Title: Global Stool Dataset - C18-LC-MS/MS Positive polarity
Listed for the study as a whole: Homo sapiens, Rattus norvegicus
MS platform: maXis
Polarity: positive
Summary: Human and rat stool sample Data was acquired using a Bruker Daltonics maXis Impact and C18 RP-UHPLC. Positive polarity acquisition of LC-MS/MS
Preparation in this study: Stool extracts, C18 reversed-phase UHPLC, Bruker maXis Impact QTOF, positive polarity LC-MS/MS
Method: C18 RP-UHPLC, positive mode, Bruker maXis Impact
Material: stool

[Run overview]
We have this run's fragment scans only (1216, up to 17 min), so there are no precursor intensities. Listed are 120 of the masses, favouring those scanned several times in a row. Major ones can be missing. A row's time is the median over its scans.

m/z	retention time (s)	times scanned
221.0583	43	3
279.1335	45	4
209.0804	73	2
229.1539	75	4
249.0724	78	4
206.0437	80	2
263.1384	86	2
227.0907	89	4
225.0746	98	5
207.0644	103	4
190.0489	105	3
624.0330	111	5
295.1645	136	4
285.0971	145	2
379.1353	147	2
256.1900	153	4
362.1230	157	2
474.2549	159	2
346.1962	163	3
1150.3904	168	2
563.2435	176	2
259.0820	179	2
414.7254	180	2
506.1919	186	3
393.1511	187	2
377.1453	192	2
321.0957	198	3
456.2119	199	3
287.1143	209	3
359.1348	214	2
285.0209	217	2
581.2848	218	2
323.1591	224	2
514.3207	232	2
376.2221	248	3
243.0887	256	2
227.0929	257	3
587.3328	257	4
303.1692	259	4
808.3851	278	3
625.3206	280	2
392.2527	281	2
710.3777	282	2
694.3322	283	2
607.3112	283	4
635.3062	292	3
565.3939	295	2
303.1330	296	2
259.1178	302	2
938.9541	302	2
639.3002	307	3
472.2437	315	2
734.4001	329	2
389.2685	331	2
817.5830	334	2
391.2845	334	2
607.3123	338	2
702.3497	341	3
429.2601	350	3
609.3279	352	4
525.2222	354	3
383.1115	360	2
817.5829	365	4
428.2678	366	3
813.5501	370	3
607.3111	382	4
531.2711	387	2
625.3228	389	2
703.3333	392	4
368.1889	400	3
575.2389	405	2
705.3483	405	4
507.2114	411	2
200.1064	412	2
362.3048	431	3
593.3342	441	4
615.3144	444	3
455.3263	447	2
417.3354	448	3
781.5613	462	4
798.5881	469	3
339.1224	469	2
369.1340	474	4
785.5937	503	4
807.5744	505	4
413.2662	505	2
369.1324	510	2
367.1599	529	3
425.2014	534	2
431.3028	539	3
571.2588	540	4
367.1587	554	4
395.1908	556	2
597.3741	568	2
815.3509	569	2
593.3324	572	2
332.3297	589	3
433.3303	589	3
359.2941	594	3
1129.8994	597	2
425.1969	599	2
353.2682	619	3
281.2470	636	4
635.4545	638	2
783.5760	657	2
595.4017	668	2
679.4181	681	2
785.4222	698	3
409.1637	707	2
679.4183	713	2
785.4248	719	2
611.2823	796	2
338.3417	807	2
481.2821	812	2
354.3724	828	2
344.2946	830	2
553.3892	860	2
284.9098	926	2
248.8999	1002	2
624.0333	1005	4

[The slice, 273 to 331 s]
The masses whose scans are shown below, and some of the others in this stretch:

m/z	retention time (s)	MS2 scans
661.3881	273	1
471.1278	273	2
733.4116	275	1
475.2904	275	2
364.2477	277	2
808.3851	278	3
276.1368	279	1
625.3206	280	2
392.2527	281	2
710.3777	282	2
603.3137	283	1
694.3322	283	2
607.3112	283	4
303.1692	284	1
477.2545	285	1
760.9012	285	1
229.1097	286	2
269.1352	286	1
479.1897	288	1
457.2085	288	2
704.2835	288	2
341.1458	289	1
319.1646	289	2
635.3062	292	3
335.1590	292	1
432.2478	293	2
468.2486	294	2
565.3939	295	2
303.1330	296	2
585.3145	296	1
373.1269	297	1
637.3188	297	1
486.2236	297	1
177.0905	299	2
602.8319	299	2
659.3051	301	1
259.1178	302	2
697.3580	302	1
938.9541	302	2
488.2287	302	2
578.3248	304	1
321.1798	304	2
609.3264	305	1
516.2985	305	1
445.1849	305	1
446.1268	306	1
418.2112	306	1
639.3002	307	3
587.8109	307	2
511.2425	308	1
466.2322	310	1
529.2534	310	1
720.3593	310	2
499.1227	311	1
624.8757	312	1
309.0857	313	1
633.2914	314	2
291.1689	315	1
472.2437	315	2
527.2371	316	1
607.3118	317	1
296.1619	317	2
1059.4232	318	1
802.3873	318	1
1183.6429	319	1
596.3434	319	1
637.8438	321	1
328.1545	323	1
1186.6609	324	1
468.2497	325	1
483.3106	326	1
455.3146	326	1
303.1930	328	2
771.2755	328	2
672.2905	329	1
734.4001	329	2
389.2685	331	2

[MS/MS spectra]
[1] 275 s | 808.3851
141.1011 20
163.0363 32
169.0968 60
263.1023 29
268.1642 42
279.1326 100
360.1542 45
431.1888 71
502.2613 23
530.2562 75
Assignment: Unassigned.

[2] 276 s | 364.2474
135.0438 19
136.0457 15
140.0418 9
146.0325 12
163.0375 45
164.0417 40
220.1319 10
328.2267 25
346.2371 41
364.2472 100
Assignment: Assigned ions: 346.2371 C21H32NO3+, 328.2267 C21H30NO2+, 163.0375 C9H7O3+. Ion formula C21H34NO4+; adduct and structure open. (p = 0.92)

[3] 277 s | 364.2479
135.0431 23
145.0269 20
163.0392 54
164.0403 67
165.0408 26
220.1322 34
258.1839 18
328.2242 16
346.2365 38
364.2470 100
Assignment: Peaks explained: 346.2365 C21H32NO3+, 220.1322 C13H18NO2+, 163.0392 C9H7O3+, 135.0431 C8H7O2+. Tentative composition C21H34NO4+.

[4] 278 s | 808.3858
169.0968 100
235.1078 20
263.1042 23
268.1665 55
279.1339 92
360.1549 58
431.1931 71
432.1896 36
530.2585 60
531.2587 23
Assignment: Unknown.

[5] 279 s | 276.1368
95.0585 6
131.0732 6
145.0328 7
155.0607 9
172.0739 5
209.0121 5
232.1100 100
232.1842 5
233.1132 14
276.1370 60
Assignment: Tentative composition C19H18NO+. A better scan would help confirm this. (p = 0.86)

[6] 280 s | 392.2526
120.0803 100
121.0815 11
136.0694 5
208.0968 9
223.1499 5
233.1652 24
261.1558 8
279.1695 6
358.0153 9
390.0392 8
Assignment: Ion C21H34N3O4+, likely [M+H]+ of C21H33N3O4; structure open. A better scan would help confirm this. (p = 0.73).
Structure candidates for C21H33N3O4 [M+H]+, most likely first: Phe-Leu-Leu, CC(C)CC(NC(=O)C(CC(C)C)NC(=O)C(N)Cc1ccccc1)C(=O)O, p=0.04; Leu-Leu-Phe, CC(C)CC(N)C(=O)NC(CC(C)C)C(=O)NC(Cc1ccccc1)C(=O)O, p=0.03; Ile-Phe-Leu, CCC(C)C(N)C(=O)NC(Cc1ccccc1)C(=O)NC(CC(C)C)C(=O)O, p=0.03; something else, p=0.90

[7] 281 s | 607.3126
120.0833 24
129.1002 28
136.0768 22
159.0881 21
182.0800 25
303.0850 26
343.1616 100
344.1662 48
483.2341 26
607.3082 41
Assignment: Tentative composition C33H43N4O7+. A better scan would help confirm this. (p = 0.84)

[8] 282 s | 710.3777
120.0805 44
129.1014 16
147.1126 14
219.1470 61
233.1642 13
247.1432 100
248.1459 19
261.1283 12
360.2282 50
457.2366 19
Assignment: Fragments with one fitting formula: 120.0805 C8H10N+.

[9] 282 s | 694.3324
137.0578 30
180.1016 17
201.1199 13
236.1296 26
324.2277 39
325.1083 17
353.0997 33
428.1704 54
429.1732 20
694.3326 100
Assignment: Candidate ion formulas, none certain: C37H48N3O10+, score 0.36.

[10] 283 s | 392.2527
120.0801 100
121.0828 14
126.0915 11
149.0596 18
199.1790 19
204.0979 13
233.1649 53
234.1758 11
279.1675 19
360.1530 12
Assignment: Ion C21H34N3O4+, likely [M+H]+ of C21H33N3O4; structure open. A better scan would help confirm this. (p = 0.73).
Structure candidates for C21H33N3O4 [M+H]+, most likely first: Phe-Leu-Leu, CC(C)CC(NC(=O)C(CC(C)C)NC(=O)C(N)Cc1ccccc1)C(=O)O, p=0.04; Leu-Leu-Phe, CC(C)CC(N)C(=O)NC(CC(C)C)C(=O)NC(Cc1ccccc1)C(=O)O, p=0.03; Ile-Phe-Leu, CCC(C)C(N)C(=O)NC(Cc1ccccc1)C(=O)NC(CC(C)C)C(=O)O, p=0.03; something else, p=0.90

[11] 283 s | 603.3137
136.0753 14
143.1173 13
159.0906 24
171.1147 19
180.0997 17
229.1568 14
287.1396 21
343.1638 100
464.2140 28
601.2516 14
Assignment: Ion C29H43N6O8+, likely [M+H]+ of C29H42N6O8; structure open. A better scan would help confirm this. (p = 0.92)

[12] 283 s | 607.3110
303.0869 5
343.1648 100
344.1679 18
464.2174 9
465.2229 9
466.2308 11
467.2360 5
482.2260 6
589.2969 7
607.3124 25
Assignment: Fragments: 589.2969 C33H41N4O6+, 466.2308 C26H32N3O5+, 343.1648 C19H23N2O4+. Ion C33H43N4O7+, likely [M+H]+ of C33H42N4O7; structure open. (p = 0.81)

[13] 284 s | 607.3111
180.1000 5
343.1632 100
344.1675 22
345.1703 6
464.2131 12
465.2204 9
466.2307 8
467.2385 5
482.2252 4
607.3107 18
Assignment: Assigned ions: 482.2252 C26H32N3O6+, 466.2307 C26H32N3O5+, 343.1632 C19H23N2O4+. Ion C33H43N4O7+, likely [M+H]+ of C33H42N4O7; structure open. (p = 0.82) Likely class: Tetrapyrroles and derivatives.

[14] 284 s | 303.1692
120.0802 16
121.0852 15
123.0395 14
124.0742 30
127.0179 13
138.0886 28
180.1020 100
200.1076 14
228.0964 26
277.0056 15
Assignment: Tentative composition C17H23N2O3+. A better scan would help confirm this.

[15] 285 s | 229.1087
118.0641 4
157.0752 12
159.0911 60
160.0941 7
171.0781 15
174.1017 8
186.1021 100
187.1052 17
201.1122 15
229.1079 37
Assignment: Assigned ions: 201.1122 C11H13N4+, 186.1021 C11H12N3+, 159.0911 C10H11N2+, 157.0752 C10H9N2+. Ion C12H13N4O+, likely [M+H]+ of C12H12N4O; structure open. (p = 0.93)

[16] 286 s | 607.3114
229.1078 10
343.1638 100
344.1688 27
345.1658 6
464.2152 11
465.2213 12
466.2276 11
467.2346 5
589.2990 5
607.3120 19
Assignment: Fragments: 589.2990 C33H41N4O6+, 464.2152 C26H30N3O5+, 343.1638 C19H23N2O4+, 229.1078 C12H13N4O+. Ion C33H43N4O7+, likely [M+H]+ of C33H42N4O7; structure open. (p = 0.82)

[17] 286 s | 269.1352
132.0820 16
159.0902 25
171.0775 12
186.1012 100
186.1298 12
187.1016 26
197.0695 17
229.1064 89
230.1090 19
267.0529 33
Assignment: Fragments with one fitting formula: 159.0902 C10H11N2+.

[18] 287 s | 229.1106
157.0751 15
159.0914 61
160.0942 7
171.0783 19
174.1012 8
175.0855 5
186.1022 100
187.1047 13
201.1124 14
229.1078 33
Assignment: Not annotated.

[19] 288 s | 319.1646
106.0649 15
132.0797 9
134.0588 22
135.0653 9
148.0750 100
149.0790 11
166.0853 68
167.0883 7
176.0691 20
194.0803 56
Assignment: Assigned product ions: 194.0803 C10H12NO3+, 176.0691 C10H10NO2+, 166.0853 C9H12NO2+, 148.0750 C9H10NO+, 134.0588 C8H8NO+, 106.0649 C7H8N+. Ion C17H23N2O4+, likely [M+H]+ of C17H22N2O4; structure open. (p = 0.87)

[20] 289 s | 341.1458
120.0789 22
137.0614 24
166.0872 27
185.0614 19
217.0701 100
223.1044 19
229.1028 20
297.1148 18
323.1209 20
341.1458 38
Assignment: Comes out with scan 19, and the two masses fit one molecule, C17H22N2O4, as [M+H]+ there and [M+Na]+ here. The ion is then C17H22N2NaO4+.

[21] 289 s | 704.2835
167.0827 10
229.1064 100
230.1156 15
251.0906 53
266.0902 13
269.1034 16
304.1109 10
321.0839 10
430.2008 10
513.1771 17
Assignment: No annotation.

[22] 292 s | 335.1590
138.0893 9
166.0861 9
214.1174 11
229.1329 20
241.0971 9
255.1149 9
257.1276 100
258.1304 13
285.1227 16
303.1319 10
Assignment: Peaks explained: 303.1319 C16H19N2O4+, 285.1227 C16H17N2O3+, 257.1276 C15H17N2O2+, 229.1329 C14H17N2O+. Tentative composition C17H23N2O5+. (p = 0.54)

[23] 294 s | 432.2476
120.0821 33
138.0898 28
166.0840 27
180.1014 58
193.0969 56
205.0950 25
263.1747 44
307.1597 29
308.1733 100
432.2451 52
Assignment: Unassigned.

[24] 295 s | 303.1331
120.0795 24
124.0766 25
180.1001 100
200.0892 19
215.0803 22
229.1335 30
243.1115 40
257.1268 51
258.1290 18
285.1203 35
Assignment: Assigned product ions: 257.1268 C15H17N2O2+, 243.1115 C14H15N2O2+, 229.1335 C14H17N2O+, 180.1001 C10H14NO2+. Ion C16H19N2O4+, likely [M+H]+ of C16H18N2O4; structure open. (p = 0.78)

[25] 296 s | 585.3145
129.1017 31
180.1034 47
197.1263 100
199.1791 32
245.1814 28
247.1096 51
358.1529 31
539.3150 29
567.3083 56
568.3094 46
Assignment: Fragments with one fitting formula: 129.1017 C6H13N2O+.

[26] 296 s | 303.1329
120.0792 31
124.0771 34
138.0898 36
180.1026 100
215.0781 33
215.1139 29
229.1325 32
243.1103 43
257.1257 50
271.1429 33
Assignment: Ion formula C16H19N2O4+; adduct and structure open. A better scan would help confirm this.

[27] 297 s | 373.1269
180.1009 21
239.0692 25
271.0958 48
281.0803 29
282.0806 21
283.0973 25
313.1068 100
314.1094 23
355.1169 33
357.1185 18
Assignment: Fragment formulas: 355.1169 C20H19O6+, 313.1068 C18H17O5+, 271.0958 C16H15O4+. Tentative composition C20H21O7+.

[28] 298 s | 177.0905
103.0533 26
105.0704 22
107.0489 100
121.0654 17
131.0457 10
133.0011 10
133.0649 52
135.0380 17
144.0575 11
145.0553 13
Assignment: Assigned product ions: 133.0649 C9H9O+, 107.0489 C7H7O+, 103.0533 C8H7+. Ion C11H13O2+, likely [M+H]+ of C11H12O2; structure open. (p = 0.75).
Structure candidates for C11H12O2 [M+H]+, most likely first: 6-Methoxy-1-tetralone, COc1ccc2c(c1)CCCC2=O, p=0.11; 5-Methoxy-1-tetralone, COc1cccc2c1CCCC2=O, p=0.04; something else, p=0.85

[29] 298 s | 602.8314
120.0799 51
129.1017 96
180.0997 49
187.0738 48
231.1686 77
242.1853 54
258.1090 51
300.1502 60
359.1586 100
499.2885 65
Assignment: Fragments with one fitting formula: 129.1017 C6H13N2O+, 120.0799 C8H10N+.

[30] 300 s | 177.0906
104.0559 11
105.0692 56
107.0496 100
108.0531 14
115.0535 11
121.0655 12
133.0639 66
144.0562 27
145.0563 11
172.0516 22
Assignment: Ion C11H13O2+, likely [M+H]+ of C11H12O2; structure open. (p = 0.84).
Structure candidates for C11H12O2 [M+H]+, most likely first: 2-[(E)-2-phenylethenyl]-1,3-dioxolane, C(=CC1OCCO1)c1ccccc1, p=0.07; 5-(4-hydroxyphenyl)pent-4-en-2-one, CC(=O)CC=Cc1ccc(O)cc1, p=0.05; something else, p=0.88

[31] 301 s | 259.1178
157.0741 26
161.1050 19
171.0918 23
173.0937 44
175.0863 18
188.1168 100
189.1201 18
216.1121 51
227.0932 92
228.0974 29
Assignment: Mass differences fit HNCO to 216.1121.

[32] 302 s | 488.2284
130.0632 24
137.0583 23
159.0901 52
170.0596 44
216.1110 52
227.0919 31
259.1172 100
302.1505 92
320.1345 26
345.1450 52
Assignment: Fragments: 259.1172 C13H15N4O2+, 159.0901 C10H11N2+. Tentatively NC(Cc1c[nH]c2ccccc12)C(=O)N1CCCC1C(=O)NC(Cc1c[nH]c2ccccc12)C(=O)O or a related isomer (C27H29N5O4, [M+H]+). (p = 0.50).
Structure candidates for C27H29N5O4 [M+H]+, most likely first: NC(Cc1c[nH]c2ccccc12)C(=O)N1CCCC1C(=O)NC(Cc1c[nH]c2ccccc12)C(=O)O, p=0.40; NC(Cc1c[nH]c2ccccc12)C(=O)NC(Cc1c[nH]c2ccccc12)C(=O)N1CCCC1C(=O)O, p=0.11; something else, p=0.49

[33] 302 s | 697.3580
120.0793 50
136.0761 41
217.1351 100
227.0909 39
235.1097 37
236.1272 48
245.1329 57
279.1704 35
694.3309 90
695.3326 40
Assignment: Not annotated.

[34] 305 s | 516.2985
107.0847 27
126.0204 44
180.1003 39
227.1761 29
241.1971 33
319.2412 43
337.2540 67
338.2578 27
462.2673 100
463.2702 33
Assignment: Assigned product ions: 462.2673 C26H40NO4S+, 337.2540 C21H37OS+. Ion formula C26H46NO7S+; adduct and structure open. (p = 1.00). Likely class: Steroids and steroid derivatives.
Structure candidates for C26H45NO7S [M+H]+, most likely first: CC(CCC(=O)NCCS(=O)(=O)O)C1CCC2C3CC(O)C4CC(O)CCC4(C)C3CC(O)C12C, p=0.08; CC(CCC(=O)NCCS(=O)(=O)O)C1CCC2C3(O)CCC4CC(O)CCC4(C)C3CC(O)C12C, p=0.05; taurohyocholic acid, CC(CCC(=O)NCCS(=O)(=O)O)C1CCC2C3C(O)C(O)C4CC(O)CCC4(C)C3CCC12C, p=0.03; something else, p=0.84

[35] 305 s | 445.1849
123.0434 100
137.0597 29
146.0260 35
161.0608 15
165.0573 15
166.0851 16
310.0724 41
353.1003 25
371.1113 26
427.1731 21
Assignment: Ion formula C24H29O8+; adduct and structure open. A better scan would help confirm this.

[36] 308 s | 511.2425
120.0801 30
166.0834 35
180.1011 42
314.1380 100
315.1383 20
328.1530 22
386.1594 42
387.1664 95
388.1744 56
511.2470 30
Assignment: Fragments with one fitting formula: 120.0801 C8H10N+.

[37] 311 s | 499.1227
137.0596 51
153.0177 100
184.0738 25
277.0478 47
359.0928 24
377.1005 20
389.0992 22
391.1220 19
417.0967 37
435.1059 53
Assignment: Mass differences fit CH2O2 + H2O to 435.1059. Fragments with one fitting formula: 137.0596 C8H9O2+.

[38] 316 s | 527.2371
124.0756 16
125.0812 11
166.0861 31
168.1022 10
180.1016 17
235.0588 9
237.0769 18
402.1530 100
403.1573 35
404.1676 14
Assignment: Fragments with one fitting formula: 166.0861 C9H12NO2+, 125.0812 C5H9N4+, 124.0756 C7H10NO+.

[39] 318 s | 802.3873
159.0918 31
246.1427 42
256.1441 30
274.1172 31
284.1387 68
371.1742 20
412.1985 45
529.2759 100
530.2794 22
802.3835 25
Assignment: Assigned ions: 284.1387 C16H18N3O2+, 274.1172 C14H16N3O3+, 159.0918 C10H11N2+. Ion C40H52N9O9+, likely [M+H]+ of C40H51N9O9; structure open. (p = 0.88). Likely class: Carboxylic acids and derivatives.
Structure candidates for C40H51N9O9 [M+H]+, most likely first: CC(C)C(NC(=O)C(CCC(N)=O)NC(=O)C(Cc1c[nH]c2ccccc12)NC(=O)C1CCCN1C(=O)C(Cc1c[nH]c2ccccc12)NC(=O)C(N)CO)C(=O)O (in silico), p=0.18; something else, p=0.82

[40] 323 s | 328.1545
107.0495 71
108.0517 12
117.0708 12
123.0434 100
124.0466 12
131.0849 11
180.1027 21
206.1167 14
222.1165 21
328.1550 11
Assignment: Peaks explained: 206.1167 C12H16NO2+, 131.0849 C10H11+, 123.0434 C7H7O2+, 107.0495 C7H7O+. Tentative composition C19H22NO4+. (p = 0.56)

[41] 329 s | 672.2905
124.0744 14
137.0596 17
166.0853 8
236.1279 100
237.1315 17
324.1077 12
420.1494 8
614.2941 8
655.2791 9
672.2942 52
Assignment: Candidate ion formulas, none certain: C37H42N3O9+, score 0.08. Fragments with one fitting formula: 137.0596 C8H9O2+.

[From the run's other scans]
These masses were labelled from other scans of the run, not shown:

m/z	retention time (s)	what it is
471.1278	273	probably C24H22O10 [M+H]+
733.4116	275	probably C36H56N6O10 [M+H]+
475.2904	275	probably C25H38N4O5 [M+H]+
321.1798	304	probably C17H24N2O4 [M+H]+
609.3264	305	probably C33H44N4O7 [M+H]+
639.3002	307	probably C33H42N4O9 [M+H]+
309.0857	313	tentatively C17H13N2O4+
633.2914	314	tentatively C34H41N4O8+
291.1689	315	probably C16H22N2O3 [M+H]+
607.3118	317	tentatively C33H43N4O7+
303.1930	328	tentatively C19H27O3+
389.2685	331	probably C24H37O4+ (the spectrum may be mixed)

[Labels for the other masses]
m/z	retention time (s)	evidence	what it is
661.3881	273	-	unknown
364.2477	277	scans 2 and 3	C21H34NO4+
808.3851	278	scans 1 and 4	unknown
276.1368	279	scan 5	tentatively C19H18NO+
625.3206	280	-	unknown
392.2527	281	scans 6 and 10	probably C21H33N3O4 [M+H]+
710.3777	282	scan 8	unknown
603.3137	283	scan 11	probably C29H42N6O8 [M+H]+
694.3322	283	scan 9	unknown
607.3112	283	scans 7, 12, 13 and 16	probably C33H42N4O7 [M+H]+
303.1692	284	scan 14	tentatively C17H23N2O3+
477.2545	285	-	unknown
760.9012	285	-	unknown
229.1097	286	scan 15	probably C12H12N4O [M+H]+
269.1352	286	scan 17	unknown
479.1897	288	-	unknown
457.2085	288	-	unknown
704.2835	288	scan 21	unknown
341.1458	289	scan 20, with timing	probably [M+Na]+ of the molecule that gives 319.1646 (C17H22N2O4)
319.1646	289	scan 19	probably C17H22N2O4 [M+H]+
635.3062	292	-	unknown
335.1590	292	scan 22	tentatively C17H23N2O5+
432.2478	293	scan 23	unknown
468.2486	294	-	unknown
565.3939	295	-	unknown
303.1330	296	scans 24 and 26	probably C16H18N2O4 [M+H]+
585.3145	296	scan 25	unknown
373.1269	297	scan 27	tentatively C20H21O7+
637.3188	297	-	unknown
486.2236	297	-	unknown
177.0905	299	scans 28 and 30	probably C11H12O2 [M+H]+
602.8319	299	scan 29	unknown
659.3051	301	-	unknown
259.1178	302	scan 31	unknown
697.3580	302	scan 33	unknown
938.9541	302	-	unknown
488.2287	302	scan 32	tentatively NC(Cc1c[nH]c2ccccc12)C(=O)N1CCCC1C(=O)NC(Cc1c[nH]c2ccccc12)C(=O)O or an isomer, C27H29N5O4 [M+H]+
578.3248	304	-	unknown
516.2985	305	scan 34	C26H46NO7S+
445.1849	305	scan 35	probably C24H29O8+
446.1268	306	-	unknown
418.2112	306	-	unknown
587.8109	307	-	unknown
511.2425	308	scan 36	unknown
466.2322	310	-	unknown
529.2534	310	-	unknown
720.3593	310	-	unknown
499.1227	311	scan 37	unknown
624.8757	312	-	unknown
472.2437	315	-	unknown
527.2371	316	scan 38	unknown
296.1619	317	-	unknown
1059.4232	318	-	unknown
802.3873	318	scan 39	probably C40H51N9O9 [M+H]+
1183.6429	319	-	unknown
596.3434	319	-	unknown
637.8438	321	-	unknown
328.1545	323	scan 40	tentatively C19H22NO4+
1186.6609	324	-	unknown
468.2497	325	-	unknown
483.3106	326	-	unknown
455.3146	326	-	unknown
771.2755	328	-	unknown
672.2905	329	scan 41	unknown
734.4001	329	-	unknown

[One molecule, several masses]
- At 289 s, 2 masses probably come from one molecule, C17H22N2O4: 319.1646 [M+H]+ and 341.1458 [M+Na]+.